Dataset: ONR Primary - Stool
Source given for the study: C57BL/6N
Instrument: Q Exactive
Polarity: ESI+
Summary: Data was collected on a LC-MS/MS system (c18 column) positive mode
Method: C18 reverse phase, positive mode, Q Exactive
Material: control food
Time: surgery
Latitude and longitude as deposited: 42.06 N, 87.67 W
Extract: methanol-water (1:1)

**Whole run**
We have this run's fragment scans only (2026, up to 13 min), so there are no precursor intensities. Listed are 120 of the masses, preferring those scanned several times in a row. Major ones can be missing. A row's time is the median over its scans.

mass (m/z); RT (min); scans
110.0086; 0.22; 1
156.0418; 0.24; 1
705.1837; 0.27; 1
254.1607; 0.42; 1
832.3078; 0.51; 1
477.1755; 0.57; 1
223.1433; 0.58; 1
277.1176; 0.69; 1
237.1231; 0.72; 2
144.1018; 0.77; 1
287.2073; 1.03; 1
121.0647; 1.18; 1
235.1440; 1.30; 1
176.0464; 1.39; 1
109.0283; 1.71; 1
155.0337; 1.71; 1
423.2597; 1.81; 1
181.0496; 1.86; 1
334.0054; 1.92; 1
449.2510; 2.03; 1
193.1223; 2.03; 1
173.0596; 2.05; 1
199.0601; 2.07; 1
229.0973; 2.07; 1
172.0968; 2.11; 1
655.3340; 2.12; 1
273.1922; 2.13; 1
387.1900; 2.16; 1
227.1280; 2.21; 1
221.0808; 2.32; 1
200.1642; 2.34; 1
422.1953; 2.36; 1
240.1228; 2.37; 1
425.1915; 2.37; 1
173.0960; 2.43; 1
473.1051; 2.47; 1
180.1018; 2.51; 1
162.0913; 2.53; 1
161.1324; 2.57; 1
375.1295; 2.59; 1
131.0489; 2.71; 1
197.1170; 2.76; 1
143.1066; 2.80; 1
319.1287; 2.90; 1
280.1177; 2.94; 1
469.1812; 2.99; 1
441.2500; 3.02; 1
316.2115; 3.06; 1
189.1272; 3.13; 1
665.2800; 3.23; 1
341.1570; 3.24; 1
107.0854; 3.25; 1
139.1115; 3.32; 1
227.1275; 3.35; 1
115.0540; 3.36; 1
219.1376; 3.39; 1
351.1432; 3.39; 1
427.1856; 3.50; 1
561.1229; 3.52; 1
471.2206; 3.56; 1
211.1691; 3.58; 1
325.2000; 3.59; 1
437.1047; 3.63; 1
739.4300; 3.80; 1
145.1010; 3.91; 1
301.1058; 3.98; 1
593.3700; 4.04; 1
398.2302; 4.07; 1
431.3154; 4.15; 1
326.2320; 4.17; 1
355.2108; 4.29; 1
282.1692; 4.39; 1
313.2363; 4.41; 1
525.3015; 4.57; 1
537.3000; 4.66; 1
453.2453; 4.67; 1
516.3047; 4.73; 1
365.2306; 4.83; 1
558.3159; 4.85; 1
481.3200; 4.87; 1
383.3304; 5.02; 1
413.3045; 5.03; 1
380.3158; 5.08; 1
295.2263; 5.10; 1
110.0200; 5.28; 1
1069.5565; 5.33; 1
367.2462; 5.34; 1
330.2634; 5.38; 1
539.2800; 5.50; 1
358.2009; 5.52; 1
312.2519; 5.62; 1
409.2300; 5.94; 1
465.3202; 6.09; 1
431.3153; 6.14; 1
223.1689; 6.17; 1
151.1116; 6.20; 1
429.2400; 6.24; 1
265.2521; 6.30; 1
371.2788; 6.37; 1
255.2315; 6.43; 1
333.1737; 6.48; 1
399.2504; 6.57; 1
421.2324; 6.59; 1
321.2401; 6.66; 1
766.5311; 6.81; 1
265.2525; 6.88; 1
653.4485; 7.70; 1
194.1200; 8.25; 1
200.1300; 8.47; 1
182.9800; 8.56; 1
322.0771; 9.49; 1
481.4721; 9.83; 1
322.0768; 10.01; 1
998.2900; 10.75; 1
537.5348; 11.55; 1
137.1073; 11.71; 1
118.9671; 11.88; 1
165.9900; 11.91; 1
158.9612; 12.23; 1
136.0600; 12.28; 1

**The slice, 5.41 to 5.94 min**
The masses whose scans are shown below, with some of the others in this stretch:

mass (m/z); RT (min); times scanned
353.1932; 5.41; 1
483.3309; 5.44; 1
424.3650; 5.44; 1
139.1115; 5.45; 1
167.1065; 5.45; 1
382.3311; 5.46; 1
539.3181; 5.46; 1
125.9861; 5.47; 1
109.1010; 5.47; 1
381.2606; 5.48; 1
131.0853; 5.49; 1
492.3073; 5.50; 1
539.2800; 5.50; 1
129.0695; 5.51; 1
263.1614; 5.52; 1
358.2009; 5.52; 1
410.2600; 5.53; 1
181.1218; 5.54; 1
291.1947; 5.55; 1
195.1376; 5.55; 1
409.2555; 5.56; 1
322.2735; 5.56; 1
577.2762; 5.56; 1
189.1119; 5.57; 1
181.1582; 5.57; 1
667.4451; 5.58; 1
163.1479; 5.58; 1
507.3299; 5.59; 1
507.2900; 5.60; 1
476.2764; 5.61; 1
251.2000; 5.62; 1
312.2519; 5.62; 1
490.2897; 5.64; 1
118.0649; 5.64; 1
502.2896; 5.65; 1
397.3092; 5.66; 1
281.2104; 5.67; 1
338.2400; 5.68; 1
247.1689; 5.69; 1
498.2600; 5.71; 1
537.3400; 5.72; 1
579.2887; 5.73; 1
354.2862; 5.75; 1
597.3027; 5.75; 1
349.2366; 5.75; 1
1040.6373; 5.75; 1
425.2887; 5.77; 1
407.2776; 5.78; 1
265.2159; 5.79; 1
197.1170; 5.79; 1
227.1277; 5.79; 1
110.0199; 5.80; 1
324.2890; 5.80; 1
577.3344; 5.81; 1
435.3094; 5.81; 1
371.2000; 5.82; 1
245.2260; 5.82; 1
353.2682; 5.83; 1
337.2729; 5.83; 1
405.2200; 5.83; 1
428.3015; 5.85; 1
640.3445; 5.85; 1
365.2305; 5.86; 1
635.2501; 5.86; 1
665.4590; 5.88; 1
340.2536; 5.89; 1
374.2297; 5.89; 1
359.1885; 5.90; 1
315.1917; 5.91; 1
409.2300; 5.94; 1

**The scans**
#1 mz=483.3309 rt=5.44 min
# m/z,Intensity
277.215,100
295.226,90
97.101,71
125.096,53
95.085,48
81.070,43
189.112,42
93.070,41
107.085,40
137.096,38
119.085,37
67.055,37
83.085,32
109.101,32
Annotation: Tentative composition C27H47O7+. This ion alone may not settle the call. (p = 0.72).
Peak assignments:
- 67.055: C5H7+
- 81.070: C6H9+
- 83.085: C6H11+
- 93.070: C7H9+
- 95.085: C7H11+
- 97.101: C7H13+
- 107.085: C8H11+
- 109.101: C8H13+
- 119.085: C9H11+
- 125.096: C8H13O+
- 137.096: C9H13O+
- 189.112: C9H17O4+
- 277.215: C18H29O2+
- 295.226: C18H31O3+

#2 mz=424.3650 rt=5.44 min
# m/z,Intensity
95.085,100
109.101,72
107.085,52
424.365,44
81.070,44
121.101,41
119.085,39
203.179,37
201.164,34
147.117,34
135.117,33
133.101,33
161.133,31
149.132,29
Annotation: Small ions: 161.133 C12H17+, 149.132 C11H17+, 147.117 C11H15+, 135.117 C10H15+, 133.101 C10H13+, 121.101 C9H13+, 119.085 C9H11+, 109.101 C8H13+, 107.085 C8H11+, 95.085 C7H11+, 81.070 C6H9+.

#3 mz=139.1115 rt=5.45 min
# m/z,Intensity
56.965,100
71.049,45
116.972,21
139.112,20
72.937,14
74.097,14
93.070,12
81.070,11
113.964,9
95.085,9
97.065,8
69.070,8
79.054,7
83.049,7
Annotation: Likely formula C9H14O ([M+H]+, ion C9H15O+). Much of the strong signal is not assigned to this ion.

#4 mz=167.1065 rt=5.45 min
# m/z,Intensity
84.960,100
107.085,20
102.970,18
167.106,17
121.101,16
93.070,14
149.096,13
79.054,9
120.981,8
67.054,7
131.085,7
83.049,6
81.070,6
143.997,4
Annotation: Likely formula C10H14O2 ([M+H]+, ion C10H15O2+). Much of the strong signal is not assigned to this ion.

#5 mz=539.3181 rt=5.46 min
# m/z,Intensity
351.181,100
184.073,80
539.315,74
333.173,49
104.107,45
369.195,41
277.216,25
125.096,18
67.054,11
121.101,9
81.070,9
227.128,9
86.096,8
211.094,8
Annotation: Small ions: 125.096 C8H13O+, 121.101 C9H13+, 104.107 C5H14NO+, 86.096 C5H12N+, 81.070 C6H9+, 67.054 C5H7+. Commonly read as 104.107 (choline), though other structures fit.

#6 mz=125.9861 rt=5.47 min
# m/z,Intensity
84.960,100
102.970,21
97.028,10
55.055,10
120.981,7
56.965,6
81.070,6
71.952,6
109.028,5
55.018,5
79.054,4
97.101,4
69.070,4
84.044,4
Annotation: Probably not a sample metabolite as such: calcium adduct ion, CaC3H4NO2+. (p = 0.65)

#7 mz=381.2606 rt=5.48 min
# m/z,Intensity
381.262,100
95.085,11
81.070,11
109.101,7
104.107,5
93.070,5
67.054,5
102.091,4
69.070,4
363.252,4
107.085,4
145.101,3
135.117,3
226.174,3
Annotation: Small ions: 145.101 C11H13+, 135.117 C10H15+, 109.101 C8H13+, 107.085 C8H11+, 104.107 C5H14NO+, 102.091 C5H12NO+, 95.085 C7H11+, 93.070 C7H9+, 81.070 C6H9+, 69.070 C5H9+, 67.054 C5H7+. Commonly read as 104.107 (choline), though other structures fit.

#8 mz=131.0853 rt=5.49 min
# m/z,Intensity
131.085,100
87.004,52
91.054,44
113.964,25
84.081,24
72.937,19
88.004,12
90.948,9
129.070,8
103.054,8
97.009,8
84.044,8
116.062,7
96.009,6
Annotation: Precursor loses C2H4 to 103.054. Small ions: 129.070 C10H9+, 103.054 C8H7+, 91.054 C7H7+. Commonly read as 91.054 (benzyl or tropylium), though other structures fit.

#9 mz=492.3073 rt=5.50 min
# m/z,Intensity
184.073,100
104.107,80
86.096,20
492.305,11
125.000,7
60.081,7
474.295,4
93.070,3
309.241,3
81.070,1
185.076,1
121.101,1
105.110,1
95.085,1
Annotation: lysophosphatidylcholine; LPC 16:2; C24H46NO7P; [M+H]+. The chain is known only by its carbons and double bonds.
Peak assignments:
- 60.081: C3H10N+
- 86.096: C5H12N+
- 104.107: C5H14NO+
- 125.000: C2H6O4P+
- 184.073: C5H15NO4P+
- 492.305: C24H47NO7P+ precursor

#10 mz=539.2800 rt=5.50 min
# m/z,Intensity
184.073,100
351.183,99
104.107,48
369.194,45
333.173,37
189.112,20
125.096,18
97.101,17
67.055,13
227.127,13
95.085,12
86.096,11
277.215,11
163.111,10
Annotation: Small ions: 163.111 C11H15O+, 125.096 C8H13O+, 104.107 C5H14NO+, 97.101 C7H13+, 95.085 C7H11+, 86.096 C5H12N+, 67.055 C5H7+. Commonly read as 104.107 (choline), though other structures fit.

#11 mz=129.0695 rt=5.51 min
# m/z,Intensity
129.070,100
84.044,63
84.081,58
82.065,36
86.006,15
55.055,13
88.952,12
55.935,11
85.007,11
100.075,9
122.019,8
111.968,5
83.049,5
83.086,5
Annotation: Small ions: 55.055 C4H7+.

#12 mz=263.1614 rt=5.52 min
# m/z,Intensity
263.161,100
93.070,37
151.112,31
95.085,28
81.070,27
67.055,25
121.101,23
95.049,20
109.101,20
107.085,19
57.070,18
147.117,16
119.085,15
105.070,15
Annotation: Tentative composition C14H24NaO3+. (p = 0.72).
Peak assignments:
- 57.070: C4H9+
- 67.055: C5H7+
- 81.070: C6H9+
- 93.070: C7H9+
- 95.049: C6H7O+
- 95.085: C7H11+
- 105.070: C8H9+
- 107.085: C8H11+
- 109.101: C8H13+
- 119.085: C9H11+
- 121.101: C9H13+
- 147.117: C11H15+
- 151.112: C10H15O+
- 263.161: C14H24NaO3+ precursor

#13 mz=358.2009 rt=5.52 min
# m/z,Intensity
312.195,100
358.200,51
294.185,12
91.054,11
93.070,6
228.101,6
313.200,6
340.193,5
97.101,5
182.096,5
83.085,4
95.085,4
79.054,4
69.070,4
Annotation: Composition C21H28NO4+; not identified further. (p = 0.99).
Peak assignments:
- 83.085: C6H11+
- 91.054: C7H7+
- 93.070: C7H9+
- 95.085: C7H11+
- 97.101: C7H13+
- 182.096: C13H12N+
- 228.101: C14H14NO2+
- 294.185: C20H24NO+ (loss of CH2O2 + H2O)
- 312.195: C20H26NO2+ (loss of CH2O2)
- 358.200: C21H28NO4+ precursor

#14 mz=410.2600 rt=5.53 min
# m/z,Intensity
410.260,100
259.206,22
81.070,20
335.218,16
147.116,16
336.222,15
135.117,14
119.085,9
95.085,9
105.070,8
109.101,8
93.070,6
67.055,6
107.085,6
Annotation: Tentative composition C21H38NaO6+. What was isolated is the M+1 isotope of that ion. (p = 0.58)

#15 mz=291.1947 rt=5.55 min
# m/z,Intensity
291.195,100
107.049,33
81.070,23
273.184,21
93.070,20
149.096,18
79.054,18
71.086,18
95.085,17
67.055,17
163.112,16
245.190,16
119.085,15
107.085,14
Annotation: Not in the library, but it fragments like FA 18:4 offset by +13.9793 = +O -H2. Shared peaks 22, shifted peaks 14. Formula C18H26O3, [M+H]+. Most simply CH2 oxidized to a carbonyl, position undetermined. The scaffold is a hypothesis.
Peak assignments:
- 67.055: C5H7+
- 71.086: C5H11+
- 79.054: C6H7+
- 81.070: C6H9+
- 93.070: C7H9+
- 95.085: C7H11+
- 107.049: C7H7O+
- 107.085: C8H11+
- 119.085: C9H11+
- 149.096: C10H13O+
- 163.112: C11H15O+
- 273.184: C18H25O2+ (loss of H2O)
- 291.195: C18H27O3+ precursor

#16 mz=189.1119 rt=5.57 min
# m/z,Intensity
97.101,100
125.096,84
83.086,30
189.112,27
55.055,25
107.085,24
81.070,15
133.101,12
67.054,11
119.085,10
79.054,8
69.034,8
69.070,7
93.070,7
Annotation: Neutral formula C9H16O4 ([M+H]+); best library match Azelaic acid, SMILES O=C(O)CCCCCCCC(=O)O.
Peak assignments:
- 55.055: C4H7+
- 67.054: C5H7+
- 69.034: C4H5O+
- 69.070: C5H9+
- 79.054: C6H7+
- 81.070: C6H9+
- 83.086: C6H11+
- 93.070: C7H9+
- 97.101: C7H13+ (loss of C2H4O4)
- 107.085: C8H11+
- 125.096: C8H13O+ (loss of CH2O2 + H2O)
- 189.112: C9H17O4+ precursor

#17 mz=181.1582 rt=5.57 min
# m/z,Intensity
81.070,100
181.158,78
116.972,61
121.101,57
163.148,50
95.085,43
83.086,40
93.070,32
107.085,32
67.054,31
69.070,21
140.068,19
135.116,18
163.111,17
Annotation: Composition C12H21O+; not identified further. (p = 1.00).
Peak assignments:
- 67.054: C5H7+
- 69.070: C5H9+
- 81.070: C6H9+
- 83.086: C6H11+ (loss of C6H10O)
- 93.070: C7H9+ (loss of C5H12O)
- 95.085: C7H11+ (loss of C5H10O)
- 107.085: C8H11+ (loss of C4H10O)
- 121.101: C9H13+ (loss of C3H8O)
- 135.116: C10H15+ (loss of C2H6O)
- 163.148: C12H19+ (loss of H2O)
- 181.158: C12H21O+ precursor

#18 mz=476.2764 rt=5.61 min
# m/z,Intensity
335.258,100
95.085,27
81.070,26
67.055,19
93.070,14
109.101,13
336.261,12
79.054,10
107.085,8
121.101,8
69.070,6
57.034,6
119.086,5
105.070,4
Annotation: lysophosphatidylethanolamine; LPE 18:3; C23H42NO7P; [M+H]+.
Peak assignments:
- 57.034: C3H5O+
- 67.055: C5H7+
- 69.070: C5H9+
- 79.054: C6H7+
- 81.070: C6H9+
- 93.070: C7H9+
- 95.085: C7H11+
- 105.070: C8H9+
- 107.085: C8H11+
- 109.101: C8H13+
- 119.086: C9H11+
- 121.101: C9H13+
- 335.258: C21H35O3+

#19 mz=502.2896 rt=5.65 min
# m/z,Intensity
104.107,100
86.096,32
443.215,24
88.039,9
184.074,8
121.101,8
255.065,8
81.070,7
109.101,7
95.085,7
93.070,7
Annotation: Likely formula C23H46NO7P ([M+Na]+, ion C23H46NNaO7P+). (p = 0.94).
Peak assignments:
- 81.070: C6H9+
- 86.096: C5H12N+
- 88.039: C3H6NO2+
- 93.070: C7H9+
- 95.085: C7H11+
- 104.107: C5H14NO+
- 109.101: C8H13+
- 121.101: C9H13+
- 443.215: C20H37NaO7P+ (loss of C3H9N)

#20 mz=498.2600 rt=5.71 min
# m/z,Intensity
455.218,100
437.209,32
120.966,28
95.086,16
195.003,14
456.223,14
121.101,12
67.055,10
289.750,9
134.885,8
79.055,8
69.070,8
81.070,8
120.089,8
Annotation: Small ions: 121.101 C9H13+, 95.086 C7H11+, 81.070 C6H9+, 79.055 C6H7+, 69.070 C5H9+, 67.055 C5H7+. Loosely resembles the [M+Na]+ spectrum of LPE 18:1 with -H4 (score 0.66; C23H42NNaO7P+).

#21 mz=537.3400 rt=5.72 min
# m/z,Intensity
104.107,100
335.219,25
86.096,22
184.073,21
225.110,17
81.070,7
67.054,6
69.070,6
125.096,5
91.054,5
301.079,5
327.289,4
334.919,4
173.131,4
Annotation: Small ions: 125.096 C8H13O+, 104.107 C5H14NO+, 86.096 C5H12N+, 81.070 C6H9+, 69.070 C5H9+, 67.054 C5H7+. Commonly read as 104.107 (choline), though other structures fit.

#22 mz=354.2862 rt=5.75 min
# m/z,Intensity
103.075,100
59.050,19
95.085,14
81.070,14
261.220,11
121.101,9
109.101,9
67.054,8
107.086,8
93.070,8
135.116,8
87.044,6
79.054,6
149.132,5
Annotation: [M+NH4]+ of C17H36O6; best candidate, uncertain: CCCCOCCOCCOCOCCOCCOCCCC. (p = 0.51).
Possible structures for C17H36O6 [M+NH4]+ (probability):
- CCCCOCCOCCOCOCCOCCOCCCC 0.51
- CC(C)COCCOCCOCOCCOCCOCC(C)C 0.06
- something else 0.43
Peak assignments:
- 59.050: C3H7O+
- 67.054: C5H7+
- 79.054: C6H7+
- 81.070: C6H9+
- 87.044: C4H7O2+
- 93.070: C7H9+
- 95.085: C7H11+
- 103.075: C5H11O2+
- 107.086: C8H11+
- 109.101: C8H13+
- 121.101: C9H13+
- 135.116: C10H15+
- 149.132: C11H17+

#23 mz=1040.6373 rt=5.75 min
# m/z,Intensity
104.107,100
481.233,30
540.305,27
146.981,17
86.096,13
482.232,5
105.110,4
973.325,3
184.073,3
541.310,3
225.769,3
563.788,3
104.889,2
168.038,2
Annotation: Small ions: 104.107 C5H14NO+, 86.096 C5H12N+. Commonly read as 104.107 (choline), though other structures fit.

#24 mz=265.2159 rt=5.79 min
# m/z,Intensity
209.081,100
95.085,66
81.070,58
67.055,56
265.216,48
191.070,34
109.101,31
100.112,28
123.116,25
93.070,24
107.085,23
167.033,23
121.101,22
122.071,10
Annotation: Composition C17H29O2+; not identified further. (p = 1.00).
Possible structures for C17H28O2 [M+H]+ (probability):
- 3,7,11-Trimethyl-2,6,10-dodecatrienyl acetate, CC(=O)OCC=C(C)CCC=C(C)CCC=C(C)C 0.07
- beta-Caryophyllene alcohol acetate, CC(=O)OC12CCCC(C)(CCC3C1CC3(C)C)C2 0.03
- something else 0.90
Peak assignments:
- 67.055: C5H7+
- 81.070: C6H9+
- 93.070: C7H9+
- 95.085: C7H11+
- 107.085: C8H11+
- 109.101: C8H13+
- 121.101: C9H13+
- 123.116: C9H15+
- 265.216: C17H29O2+ precursor

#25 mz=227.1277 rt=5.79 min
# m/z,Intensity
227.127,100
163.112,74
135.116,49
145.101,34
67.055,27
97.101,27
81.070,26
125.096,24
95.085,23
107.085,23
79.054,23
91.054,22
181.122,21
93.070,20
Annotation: Likely formula C12H18O4 ([M+H]+, ion C12H19O4+). (p = 0.87).
Peak assignments:
- 67.055: C5H7+
- 79.054: C6H7+
- 81.070: C6H9+
- 91.054: C7H7+
- 93.070: C7H9+
- 95.085: C7H11+
- 97.101: C7H13+
- 107.085: C8H11+
- 125.096: C8H13O+
- 135.116: C10H15+ (loss of C2H4O4)
- 145.101: C11H13+
- 163.112: C11H15O+ (loss of CH2O2 + H2O)
- 181.122: C11H17O2+ (loss of CH2O2)
- 227.127: C12H19O4+ precursor

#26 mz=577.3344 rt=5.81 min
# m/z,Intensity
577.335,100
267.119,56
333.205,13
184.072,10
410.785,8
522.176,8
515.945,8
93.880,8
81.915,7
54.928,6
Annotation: Tentative composition C30H50NaO9+. (p = 0.66).
Peak assignments:
- 267.119: C12H20NaO5+
- 333.205: C20H29O4+
- 577.335: C30H50NaO9+ precursor

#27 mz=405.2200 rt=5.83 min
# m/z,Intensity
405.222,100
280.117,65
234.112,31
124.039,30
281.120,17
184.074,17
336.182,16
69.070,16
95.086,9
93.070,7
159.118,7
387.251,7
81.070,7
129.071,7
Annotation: Small ions: 124.039 C6H6NO2+, 95.086 C7H11+, 93.070 C7H9+, 81.070 C6H9+, 69.070 C5H9+.

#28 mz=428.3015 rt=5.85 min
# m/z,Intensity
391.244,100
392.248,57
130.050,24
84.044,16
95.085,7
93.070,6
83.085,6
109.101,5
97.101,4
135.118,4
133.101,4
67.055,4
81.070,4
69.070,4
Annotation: Small ions: 130.050 C5H8NO3+, 95.085 C7H11+, 93.070 C7H9+, 84.044 C4H6NO+, 83.085 C6H11+. Commonly read as 84.044 (glutamate or glutamine fragment), though other structures fit.

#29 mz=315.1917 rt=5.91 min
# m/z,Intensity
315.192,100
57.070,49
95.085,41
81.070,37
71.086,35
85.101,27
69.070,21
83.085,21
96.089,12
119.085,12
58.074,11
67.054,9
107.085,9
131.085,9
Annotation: Tentative composition C18H28NaO3+. This ion alone may not settle the call. (p = 0.70).
Peak assignments:
- 57.070: C4H9+
- 67.054: C5H7+
- 69.070: C5H9+
- 71.086: C5H11+
- 81.070: C6H9+
- 83.085: C6H11+
- 85.101: C6H13+
- 95.085: C7H11+
- 107.085: C8H11+
- 119.085: C9H11+
- 131.085: C10H11+
- 315.192: C18H28NaO3+ precursor

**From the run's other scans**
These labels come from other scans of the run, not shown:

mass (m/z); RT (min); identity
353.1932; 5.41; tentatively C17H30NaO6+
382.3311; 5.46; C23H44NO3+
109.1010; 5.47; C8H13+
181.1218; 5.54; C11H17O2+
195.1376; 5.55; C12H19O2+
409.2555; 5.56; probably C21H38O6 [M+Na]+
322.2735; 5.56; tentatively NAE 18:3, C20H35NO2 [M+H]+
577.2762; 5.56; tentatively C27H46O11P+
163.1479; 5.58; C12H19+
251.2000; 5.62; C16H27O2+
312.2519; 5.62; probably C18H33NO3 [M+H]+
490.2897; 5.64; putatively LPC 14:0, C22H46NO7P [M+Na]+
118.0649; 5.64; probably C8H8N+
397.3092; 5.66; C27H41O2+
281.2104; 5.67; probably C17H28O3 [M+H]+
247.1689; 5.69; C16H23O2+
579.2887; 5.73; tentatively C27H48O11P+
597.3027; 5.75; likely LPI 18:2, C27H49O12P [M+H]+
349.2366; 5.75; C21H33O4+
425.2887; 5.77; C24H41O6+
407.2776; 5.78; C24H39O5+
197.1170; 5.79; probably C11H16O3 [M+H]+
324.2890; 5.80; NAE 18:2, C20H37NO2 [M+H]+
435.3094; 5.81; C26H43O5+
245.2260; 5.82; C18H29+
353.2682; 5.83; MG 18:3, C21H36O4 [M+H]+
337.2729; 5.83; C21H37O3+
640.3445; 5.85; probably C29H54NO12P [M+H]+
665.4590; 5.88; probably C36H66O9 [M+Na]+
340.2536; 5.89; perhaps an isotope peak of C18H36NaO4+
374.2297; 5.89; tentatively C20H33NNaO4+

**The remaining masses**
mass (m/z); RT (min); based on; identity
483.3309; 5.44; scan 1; tentatively C27H47O7+
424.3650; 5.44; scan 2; unassigned
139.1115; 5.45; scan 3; probably C9H14O [M+H]+ (the spectrum may be mixed)
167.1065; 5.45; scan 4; probably C10H14O2 [M+H]+ (the spectrum may be mixed)
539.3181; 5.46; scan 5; unassigned
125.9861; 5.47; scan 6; probably a calcium adduct ion
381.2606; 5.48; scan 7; unassigned
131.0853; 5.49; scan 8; unassigned
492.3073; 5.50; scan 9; LPC 16:2, C24H46NO7P [M+H]+
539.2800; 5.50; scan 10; unassigned
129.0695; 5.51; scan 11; unassigned
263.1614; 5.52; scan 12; tentatively C14H24NaO3+
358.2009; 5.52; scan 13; C21H28NO4+
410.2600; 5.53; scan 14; perhaps an isotope peak of C21H38NaO6+
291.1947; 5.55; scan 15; probably C18H26O3 [M+H]+
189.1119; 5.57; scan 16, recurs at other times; putatively Azelaic acid, C9H16O4 [M+H]+ (perhaps background, or a peak's tail)
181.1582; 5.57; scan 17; C12H21O+
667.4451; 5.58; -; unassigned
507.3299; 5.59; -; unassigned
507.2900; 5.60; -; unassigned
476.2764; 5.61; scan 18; LPE 18:3, C23H42NO7P [M+H]+
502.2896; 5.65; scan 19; probably C23H46NO7P [M+Na]+
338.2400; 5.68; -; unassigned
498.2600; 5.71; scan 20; unassigned
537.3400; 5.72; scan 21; unassigned
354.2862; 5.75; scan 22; tentatively CCCCOCCOCCOCOCCOCCOCCCC, C17H36O6 [M+NH4]+, usually a lab contaminant
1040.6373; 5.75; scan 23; unassigned
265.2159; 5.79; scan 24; C17H29O2+
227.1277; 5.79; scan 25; probably C12H18O4 [M+H]+
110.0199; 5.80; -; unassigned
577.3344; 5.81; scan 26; tentatively C30H50NaO9+
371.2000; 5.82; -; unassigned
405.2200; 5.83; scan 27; unassigned
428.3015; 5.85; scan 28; unassigned
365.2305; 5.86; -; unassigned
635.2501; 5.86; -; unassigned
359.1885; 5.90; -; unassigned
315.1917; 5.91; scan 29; tentatively C18H28NaO3+
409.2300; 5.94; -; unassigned